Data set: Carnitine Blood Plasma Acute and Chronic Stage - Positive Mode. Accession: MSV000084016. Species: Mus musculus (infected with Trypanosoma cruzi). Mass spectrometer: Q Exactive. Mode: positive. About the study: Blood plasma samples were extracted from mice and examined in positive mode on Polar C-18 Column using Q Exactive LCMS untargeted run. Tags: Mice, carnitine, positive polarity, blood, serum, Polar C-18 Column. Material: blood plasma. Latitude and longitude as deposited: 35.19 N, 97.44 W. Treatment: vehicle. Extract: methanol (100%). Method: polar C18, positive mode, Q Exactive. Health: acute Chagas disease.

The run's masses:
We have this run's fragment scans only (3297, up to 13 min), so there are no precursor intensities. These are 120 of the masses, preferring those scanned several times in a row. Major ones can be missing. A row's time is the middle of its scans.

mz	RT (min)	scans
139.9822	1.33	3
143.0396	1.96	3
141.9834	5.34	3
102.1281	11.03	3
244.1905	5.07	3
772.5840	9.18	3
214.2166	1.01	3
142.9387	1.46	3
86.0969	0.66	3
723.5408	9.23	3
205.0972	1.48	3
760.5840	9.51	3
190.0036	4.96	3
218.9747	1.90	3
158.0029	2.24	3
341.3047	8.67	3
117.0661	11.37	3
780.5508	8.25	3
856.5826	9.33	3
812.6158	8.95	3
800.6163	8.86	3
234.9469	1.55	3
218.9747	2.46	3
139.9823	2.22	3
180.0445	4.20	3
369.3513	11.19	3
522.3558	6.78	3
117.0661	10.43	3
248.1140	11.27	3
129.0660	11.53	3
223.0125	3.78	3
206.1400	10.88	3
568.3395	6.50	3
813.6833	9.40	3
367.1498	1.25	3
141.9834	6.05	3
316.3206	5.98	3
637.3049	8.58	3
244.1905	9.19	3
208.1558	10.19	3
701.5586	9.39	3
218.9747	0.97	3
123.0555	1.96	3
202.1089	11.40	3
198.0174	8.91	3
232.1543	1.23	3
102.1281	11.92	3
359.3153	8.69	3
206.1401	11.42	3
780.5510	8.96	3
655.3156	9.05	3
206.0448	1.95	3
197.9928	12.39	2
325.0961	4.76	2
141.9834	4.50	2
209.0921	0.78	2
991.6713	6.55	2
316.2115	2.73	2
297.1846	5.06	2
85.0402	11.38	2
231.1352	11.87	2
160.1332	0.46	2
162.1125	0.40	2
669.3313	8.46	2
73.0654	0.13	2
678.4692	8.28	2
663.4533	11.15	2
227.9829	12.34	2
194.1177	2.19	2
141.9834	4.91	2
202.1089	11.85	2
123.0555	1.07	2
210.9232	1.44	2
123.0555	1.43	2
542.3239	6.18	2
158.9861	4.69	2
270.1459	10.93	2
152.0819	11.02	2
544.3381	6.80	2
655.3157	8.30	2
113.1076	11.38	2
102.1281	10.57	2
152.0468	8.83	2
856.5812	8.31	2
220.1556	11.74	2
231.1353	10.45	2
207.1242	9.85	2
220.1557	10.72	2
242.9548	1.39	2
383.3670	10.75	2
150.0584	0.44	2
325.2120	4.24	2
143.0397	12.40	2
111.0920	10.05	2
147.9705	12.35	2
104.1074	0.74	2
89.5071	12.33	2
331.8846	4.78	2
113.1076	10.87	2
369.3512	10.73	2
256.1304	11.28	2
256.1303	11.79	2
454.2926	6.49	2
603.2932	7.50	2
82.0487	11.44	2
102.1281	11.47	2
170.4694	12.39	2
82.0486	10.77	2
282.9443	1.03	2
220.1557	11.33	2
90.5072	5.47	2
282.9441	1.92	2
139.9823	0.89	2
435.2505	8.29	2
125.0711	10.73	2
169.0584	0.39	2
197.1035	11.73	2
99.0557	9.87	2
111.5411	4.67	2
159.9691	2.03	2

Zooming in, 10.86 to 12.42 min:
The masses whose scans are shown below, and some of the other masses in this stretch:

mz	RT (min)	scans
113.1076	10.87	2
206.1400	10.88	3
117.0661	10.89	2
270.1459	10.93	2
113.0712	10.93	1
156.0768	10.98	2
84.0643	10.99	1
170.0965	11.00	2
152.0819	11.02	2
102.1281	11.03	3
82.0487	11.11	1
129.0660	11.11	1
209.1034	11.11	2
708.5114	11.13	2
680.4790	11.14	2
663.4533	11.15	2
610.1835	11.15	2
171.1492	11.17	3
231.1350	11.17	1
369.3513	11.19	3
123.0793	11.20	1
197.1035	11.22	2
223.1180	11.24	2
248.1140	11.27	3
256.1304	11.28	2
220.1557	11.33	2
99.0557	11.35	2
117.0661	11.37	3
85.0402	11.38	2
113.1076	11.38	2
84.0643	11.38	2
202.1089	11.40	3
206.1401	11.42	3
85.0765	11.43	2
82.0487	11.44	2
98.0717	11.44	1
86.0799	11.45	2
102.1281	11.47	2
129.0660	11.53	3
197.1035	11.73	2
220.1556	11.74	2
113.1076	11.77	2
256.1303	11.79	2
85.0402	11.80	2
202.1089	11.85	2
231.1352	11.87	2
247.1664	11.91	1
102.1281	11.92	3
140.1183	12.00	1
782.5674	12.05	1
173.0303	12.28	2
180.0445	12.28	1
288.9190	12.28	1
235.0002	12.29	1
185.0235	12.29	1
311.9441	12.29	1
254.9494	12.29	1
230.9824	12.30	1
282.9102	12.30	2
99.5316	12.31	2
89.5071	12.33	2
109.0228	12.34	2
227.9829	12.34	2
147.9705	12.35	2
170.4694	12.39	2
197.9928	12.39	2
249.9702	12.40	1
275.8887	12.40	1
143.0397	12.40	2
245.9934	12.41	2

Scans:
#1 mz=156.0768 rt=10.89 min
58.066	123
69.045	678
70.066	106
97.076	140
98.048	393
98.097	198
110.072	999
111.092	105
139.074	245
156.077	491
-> Ion C6H10N3O2+, likely [M+H]+ of C6H9N3O2; structure open. (p = 0.85).
Candidates for C6H9N3O2 [M+H]+, with the chance of each: histidine, NC(Cc1c[nH]cn1)C(=O)O (13%); 3-(1-Pyrazolyl)-alanine, NC(Cn1cccn1)C(=O)O (7%); 2-(pyrazol-1-ylamino)propanoic acid, CC(Nn1cccn1)C(=O)O (7%); other (73%)
Assigned peaks: 58.066 C3H8N+; 69.045 C3H5N2+; 70.066 C4H8N+; 97.076 C5H9N2+; 110.072 C5H8N3+; 139.074 C6H9N3O+•; 156.077 C6H10N3O2+ precursor

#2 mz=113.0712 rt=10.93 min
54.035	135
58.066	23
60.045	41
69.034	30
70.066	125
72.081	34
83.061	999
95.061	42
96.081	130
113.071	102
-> Ion C5H9N2O+, likely [M+H]+ of C5H8N2O; structure open. (p = 0.76).
Assigned peaks: 54.035 C3H4N+; 60.045 C2H6NO+; 70.066 C4H8N+; 83.061 C4H7N2+; 95.061 C5H7N2+; 113.071 C5H9N2O+ precursor

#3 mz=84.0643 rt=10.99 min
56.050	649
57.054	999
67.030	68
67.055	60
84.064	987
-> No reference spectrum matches. No confident formula. Losses from the precursor: HCN to 57.054.

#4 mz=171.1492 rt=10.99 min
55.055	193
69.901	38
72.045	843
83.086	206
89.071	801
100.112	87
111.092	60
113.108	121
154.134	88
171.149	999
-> Ion C9H19N2O+, likely [M+H]+ of C9H18N2O; structure open. (p = 0.88).
Candidates for C9H18N2O [M+H]+, with the chance of each: 3-Cyclohexyl-1,1-dimethylurea, CN(C)C(=O)NC1CCCCC1 (27%); other (73%)
Assigned peaks: 55.055 C4H7+; 72.045 C3H6NO+; 83.086 C6H11+; 89.071 C3H9N2O+; 100.112 C6H14N+; 111.092 C6H11N2+; 113.108 C6H13N2+; 171.149 C9H19N2O+ precursor

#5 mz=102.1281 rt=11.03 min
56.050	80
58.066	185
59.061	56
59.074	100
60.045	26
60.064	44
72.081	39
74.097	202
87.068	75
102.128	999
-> [M+H]+ of C6H15N; best candidate, uncertain: Triethylamine, CCN(CC)CC. (p = 0.57).
Candidates for C6H15N [M+H]+, with the chance of each: Triethylamine, CCN(CC)CC (57%); N,N-dimethylbutylamine, CCCCN(C)C (4%); hexylamine, CCCCCCN (3%); other (36%)
Assigned peaks: 58.066 C3H8N+; 72.081 C4H10N+; 74.097 C4H12N+; 102.128 C6H16N+ precursor

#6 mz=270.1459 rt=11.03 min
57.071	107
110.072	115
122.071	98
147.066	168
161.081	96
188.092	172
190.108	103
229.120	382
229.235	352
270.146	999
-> Tentative composition C13H16N7+. A better scan would help confirm this. (p = 0.69).
Assigned peaks: 57.071 C4H9+; 110.072 C5H8N3+; 122.071 C6H8N3+; 147.066 C7H7N4+; 229.120 C11H13N6+; 270.146 C13H16N7+ precursor

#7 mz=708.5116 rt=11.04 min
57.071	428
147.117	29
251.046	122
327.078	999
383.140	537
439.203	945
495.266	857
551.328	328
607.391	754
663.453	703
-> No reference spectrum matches. Candidate ion formulas, none certain: C44H71NO4P+ 0.13. Small ions: 57.071 C4H9+.

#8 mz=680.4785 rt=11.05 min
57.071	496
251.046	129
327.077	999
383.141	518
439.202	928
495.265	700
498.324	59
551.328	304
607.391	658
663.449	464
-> Tentative composition C42H67NO4P+. A better scan would help confirm this.

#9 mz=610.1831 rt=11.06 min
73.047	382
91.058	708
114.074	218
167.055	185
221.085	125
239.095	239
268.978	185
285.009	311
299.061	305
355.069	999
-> Reads as siloxane background ion. (p = 0.95)

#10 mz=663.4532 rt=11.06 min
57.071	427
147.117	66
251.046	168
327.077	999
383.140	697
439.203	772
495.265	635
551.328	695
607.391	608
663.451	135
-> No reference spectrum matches. Candidate ion formulas, none certain: C44H59N2O3+ 0.11. Losses from the precursor: C4H8 to 607.391. Small ions: 147.117 C11H15+, 57.071 C4H9+.

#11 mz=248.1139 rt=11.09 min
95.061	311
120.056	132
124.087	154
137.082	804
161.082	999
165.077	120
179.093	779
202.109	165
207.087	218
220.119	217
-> Tentative composition C11H14N5O2+. (p = 0.61).
Assigned peaks: 95.061 C5H7N2+; 120.056 C6H6N3+; 124.087 C6H10N3+; 137.082 C6H9N4+; 161.082 C8H9N4+; 165.077 C7H9N4O+; 179.093 C8H11N4O+; 202.109 C10H12N5+; 220.119 C10H14N5O+

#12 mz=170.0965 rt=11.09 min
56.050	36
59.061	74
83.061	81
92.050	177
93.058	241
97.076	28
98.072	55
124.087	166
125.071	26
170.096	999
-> The ion is C12H12N+.

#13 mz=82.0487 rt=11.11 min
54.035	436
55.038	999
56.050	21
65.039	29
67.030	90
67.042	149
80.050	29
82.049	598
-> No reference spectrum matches. No confident formula. Losses from the precursor: HCN to 55.038.

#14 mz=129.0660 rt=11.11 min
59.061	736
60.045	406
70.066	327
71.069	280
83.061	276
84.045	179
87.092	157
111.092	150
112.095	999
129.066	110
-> The ion is C5H9N2O2+. (p = 0.99).
Assigned peaks: 59.061 C2H7N2+; 60.045 C2H6NO+; 70.066 C4H8N+; 83.061 C4H7N2+; 84.045 C4H6NO+; 129.066 C5H9N2O2+ precursor

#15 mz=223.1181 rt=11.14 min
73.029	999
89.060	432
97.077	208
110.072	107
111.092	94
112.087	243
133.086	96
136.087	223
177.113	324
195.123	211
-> [M+H]+ of C9H18O6, probably 2-[2-[2-(2-hydroxyethoxy)ethoxy]ethoxy]ethyl formate, O=COCCOCCOCCOCCO. (p = 0.75).
Candidates for C9H18O6 [M+H]+, with the chance of each: 2-[2-[2-(2-hydroxyethoxy)ethoxy]ethoxy]ethyl formate, O=COCCOCCOCCOCCO (75%); other (25%)
Assigned peaks: 73.029 C3H5O2+; 89.060 C4H9O2+; 133.086 C6H13O3+; 177.113 C8H17O4+; 195.123 C8H19O5+

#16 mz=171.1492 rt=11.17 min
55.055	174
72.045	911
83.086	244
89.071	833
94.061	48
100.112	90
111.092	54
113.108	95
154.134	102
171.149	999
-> Ion C9H19N2O+, likely [M+H]+ of C9H18N2O; structure open. (p = 0.88).
Candidates for C9H18N2O [M+H]+, with the chance of each: 3-Cyclohexyl-1,1-dimethylurea, CN(C)C(=O)NC1CCCCC1 (27%); other (73%)
Assigned peaks: 55.055 C4H7+; 72.045 C3H6NO+; 83.086 C6H11+; 89.071 C3H9N2O+; 100.112 C6H14N+; 111.092 C6H11N2+; 113.108 C6H13N2+; 171.149 C9H19N2O+ precursor

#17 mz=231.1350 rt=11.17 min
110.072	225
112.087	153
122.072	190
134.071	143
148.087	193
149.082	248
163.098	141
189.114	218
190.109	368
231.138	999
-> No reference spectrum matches. Candidate ion formulas, none certain: C11H15N6+ 0.77. Assuming C11H15N6+: fragment formulas: 190.109 C9H12N5+, 189.114 C10H13N4+, 163.098 C8H11N4+, 149.082 C7H9N4+, 148.087 C8H10N3+, 134.071 C7H8N3+, 122.072 C6H8N3+, 112.087 C5H10N3+, 110.072 C5H8N3+.

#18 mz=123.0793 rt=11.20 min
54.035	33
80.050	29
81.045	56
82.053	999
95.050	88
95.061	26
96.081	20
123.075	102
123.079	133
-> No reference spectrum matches. No confident formula. Small ions: 95.050 C6H7O+, 81.045 C4H5N2+.

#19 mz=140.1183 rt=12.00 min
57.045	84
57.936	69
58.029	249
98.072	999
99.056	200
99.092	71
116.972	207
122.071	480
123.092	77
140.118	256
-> The ion is C7H14N3+.

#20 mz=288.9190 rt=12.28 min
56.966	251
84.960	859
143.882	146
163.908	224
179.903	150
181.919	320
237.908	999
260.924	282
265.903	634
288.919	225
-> Reads as inorganic or metal-containing ion. (p = 0.80)

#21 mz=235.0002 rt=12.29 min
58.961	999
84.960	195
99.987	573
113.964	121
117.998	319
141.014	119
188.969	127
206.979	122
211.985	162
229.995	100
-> Reads as inorganic or metal-containing ion. (p = 0.80)

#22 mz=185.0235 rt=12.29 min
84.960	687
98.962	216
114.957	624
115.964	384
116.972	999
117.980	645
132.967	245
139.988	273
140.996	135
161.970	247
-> Reads as inorganic or metal-containing ion. (p = 0.80)

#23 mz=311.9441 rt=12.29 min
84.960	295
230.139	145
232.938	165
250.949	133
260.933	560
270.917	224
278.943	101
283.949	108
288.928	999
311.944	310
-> Reads as inorganic or metal-containing ion. (p = 0.80)

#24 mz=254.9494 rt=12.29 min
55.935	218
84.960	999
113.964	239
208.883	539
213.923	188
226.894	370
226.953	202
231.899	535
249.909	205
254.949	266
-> Probably not a sample metabolite as such: iron adduct ion, FeC4H9NO6S+. (p = 0.77)

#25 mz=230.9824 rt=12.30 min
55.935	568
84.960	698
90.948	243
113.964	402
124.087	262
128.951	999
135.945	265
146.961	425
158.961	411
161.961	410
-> Reads as inorganic or metal-containing ion. (p = 0.80)

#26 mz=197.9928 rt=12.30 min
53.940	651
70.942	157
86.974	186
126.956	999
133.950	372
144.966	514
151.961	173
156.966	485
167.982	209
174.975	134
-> Reads as inorganic or metal-containing ion. (p = 0.80)

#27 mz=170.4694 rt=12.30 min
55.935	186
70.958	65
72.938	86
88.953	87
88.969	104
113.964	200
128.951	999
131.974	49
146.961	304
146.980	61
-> Reads as inorganic or metal-containing ion. (p = 0.80)

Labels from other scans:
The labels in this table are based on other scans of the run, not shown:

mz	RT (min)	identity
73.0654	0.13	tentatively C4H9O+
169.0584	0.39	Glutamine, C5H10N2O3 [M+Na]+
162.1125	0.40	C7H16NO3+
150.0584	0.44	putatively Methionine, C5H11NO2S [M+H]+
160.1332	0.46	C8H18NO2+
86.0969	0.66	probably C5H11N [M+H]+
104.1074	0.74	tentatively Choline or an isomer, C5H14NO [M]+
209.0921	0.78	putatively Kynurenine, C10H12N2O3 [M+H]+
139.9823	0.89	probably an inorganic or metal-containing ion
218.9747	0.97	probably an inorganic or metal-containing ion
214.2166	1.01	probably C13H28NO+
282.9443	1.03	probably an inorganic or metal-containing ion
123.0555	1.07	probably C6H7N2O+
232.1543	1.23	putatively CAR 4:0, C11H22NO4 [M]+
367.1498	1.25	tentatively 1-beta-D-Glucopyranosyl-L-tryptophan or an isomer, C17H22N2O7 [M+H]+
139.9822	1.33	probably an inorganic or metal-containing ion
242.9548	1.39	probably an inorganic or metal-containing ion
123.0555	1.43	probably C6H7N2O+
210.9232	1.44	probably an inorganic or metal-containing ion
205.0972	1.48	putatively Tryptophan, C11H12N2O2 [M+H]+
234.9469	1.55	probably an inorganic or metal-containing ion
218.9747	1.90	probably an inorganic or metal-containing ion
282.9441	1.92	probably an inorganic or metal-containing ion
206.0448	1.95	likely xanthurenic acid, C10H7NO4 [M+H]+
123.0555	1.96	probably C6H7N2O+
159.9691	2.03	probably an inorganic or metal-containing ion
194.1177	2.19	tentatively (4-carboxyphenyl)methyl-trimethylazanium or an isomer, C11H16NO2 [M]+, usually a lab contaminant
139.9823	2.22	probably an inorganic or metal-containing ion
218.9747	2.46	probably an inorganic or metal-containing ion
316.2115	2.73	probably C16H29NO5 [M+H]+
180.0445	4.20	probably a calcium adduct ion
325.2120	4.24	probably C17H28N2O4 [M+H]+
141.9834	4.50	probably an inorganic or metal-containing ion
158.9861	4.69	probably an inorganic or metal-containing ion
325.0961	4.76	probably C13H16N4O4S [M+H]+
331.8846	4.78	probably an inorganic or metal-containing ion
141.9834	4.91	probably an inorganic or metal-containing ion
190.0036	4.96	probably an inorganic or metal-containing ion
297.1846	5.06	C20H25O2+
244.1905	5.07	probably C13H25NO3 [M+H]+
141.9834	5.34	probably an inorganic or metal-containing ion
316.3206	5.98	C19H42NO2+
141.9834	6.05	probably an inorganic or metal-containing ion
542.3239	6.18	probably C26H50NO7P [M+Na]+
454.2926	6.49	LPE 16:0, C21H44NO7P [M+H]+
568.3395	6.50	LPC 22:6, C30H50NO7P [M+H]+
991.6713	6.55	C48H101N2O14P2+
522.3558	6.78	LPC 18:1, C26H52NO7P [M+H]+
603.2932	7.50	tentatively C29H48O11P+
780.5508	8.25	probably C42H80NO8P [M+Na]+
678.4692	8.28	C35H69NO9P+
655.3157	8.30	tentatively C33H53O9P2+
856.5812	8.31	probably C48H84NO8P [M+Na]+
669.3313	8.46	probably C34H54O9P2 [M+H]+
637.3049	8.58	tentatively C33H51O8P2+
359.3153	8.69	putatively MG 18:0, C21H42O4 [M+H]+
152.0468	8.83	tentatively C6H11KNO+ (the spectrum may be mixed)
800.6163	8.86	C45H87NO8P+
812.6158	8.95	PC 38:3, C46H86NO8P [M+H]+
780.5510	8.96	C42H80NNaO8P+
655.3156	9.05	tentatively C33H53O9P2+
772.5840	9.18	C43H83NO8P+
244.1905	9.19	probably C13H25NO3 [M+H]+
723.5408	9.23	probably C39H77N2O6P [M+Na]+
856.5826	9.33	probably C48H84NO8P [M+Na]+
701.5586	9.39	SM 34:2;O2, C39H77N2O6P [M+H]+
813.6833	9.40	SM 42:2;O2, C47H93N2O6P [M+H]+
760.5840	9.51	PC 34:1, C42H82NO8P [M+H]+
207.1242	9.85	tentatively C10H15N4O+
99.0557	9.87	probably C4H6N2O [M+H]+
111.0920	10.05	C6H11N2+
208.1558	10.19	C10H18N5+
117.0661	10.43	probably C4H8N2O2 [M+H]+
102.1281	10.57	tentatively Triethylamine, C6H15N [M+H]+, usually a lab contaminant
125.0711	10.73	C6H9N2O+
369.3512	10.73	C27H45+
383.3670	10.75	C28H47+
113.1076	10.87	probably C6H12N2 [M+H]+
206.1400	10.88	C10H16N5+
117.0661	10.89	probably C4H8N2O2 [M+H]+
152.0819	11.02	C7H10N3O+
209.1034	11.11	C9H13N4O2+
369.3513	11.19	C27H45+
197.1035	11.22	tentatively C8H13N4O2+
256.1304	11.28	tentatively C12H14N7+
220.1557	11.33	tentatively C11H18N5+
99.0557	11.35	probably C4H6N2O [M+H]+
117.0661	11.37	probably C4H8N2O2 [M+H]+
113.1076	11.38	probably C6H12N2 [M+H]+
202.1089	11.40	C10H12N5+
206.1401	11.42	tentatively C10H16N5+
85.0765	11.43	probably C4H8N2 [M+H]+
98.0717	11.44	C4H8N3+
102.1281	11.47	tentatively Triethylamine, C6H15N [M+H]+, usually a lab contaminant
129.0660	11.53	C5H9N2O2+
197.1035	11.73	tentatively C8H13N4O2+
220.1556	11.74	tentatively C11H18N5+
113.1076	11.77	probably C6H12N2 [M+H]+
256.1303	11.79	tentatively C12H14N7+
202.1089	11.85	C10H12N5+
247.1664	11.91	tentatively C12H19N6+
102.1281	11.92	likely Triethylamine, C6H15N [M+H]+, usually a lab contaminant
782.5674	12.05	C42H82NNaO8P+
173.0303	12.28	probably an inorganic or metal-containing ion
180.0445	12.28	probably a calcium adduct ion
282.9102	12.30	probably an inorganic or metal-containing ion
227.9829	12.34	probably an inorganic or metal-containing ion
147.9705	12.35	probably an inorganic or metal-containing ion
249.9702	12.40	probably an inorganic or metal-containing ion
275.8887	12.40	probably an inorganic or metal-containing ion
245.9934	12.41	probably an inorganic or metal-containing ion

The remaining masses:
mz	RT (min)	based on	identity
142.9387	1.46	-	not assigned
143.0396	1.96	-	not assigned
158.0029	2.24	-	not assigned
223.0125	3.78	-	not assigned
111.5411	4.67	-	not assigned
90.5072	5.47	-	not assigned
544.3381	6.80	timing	probably [M+Na]+ of the molecule that gives 522.3558 (LPC 18:1)
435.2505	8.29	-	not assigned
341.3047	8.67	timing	probably [M+H-H2O]+ of the molecule that gives 359.3153 (putatively MG 18:0)
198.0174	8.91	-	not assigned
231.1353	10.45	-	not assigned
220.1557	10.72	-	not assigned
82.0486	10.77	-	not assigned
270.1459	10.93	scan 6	tentatively C13H16N7+
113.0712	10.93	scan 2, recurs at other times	probably C5H8N2O [M+H]+ (perhaps background, or a peak's tail)
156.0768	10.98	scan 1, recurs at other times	probably C6H9N3O2 [M+H]+ (perhaps background, or a peak's tail)
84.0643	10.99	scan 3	not assigned
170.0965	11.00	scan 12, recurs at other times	probably C12H12N+ (perhaps background, or a peak's tail)
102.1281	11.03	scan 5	tentatively Triethylamine, C6H15N [M+H]+, usually a lab contaminant
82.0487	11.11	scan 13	not assigned
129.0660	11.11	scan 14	C5H9N2O2+
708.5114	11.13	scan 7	not assigned
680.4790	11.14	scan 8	tentatively C42H67NO4P+
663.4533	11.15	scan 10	not assigned
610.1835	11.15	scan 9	probably a siloxane background ion
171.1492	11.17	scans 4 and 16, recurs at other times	probably C9H18N2O [M+H]+ (perhaps background, or a peak's tail)
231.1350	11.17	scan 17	not assigned
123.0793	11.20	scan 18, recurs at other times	not assigned (perhaps background, or a peak's tail)
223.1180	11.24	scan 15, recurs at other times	likely 2-[2-[2-(2-hydroxyethoxy)ethoxy]ethoxy]ethyl formate, C9H18O6 [M+H]+, usually a lab contaminant (perhaps background, or a peak's tail)
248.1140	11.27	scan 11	tentatively C11H14N5O2+
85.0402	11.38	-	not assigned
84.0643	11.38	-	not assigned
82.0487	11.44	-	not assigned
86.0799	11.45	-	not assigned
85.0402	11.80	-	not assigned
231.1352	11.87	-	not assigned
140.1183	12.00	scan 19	probably C7H14N3+
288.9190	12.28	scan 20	probably an inorganic or metal-containing ion
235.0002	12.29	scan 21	probably an inorganic or metal-containing ion
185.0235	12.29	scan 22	probably an inorganic or metal-containing ion
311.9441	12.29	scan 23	probably an inorganic or metal-containing ion
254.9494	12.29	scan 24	probably an iron adduct ion
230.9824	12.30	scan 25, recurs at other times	probably an inorganic or metal-containing ion (perhaps background, or a peak's tail)
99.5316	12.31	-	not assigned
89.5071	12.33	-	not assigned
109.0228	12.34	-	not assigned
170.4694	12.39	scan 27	probably an inorganic or metal-containing ion
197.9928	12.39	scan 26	probably an inorganic or metal-containing ion
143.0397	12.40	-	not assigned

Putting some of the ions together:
- At 6.78 min, 2 masses probably come from one molecule, LPC 18:1 (C26H52NO7P): 522.3558 [M+H]+ and 544.3381 [M+Na]+.
- At 8.69 min, 2 masses probably come from one molecule, putatively MG 18:0 (C21H42O4): 359.3153 [M+H]+ and 341.3047 [M+H-H2O]+.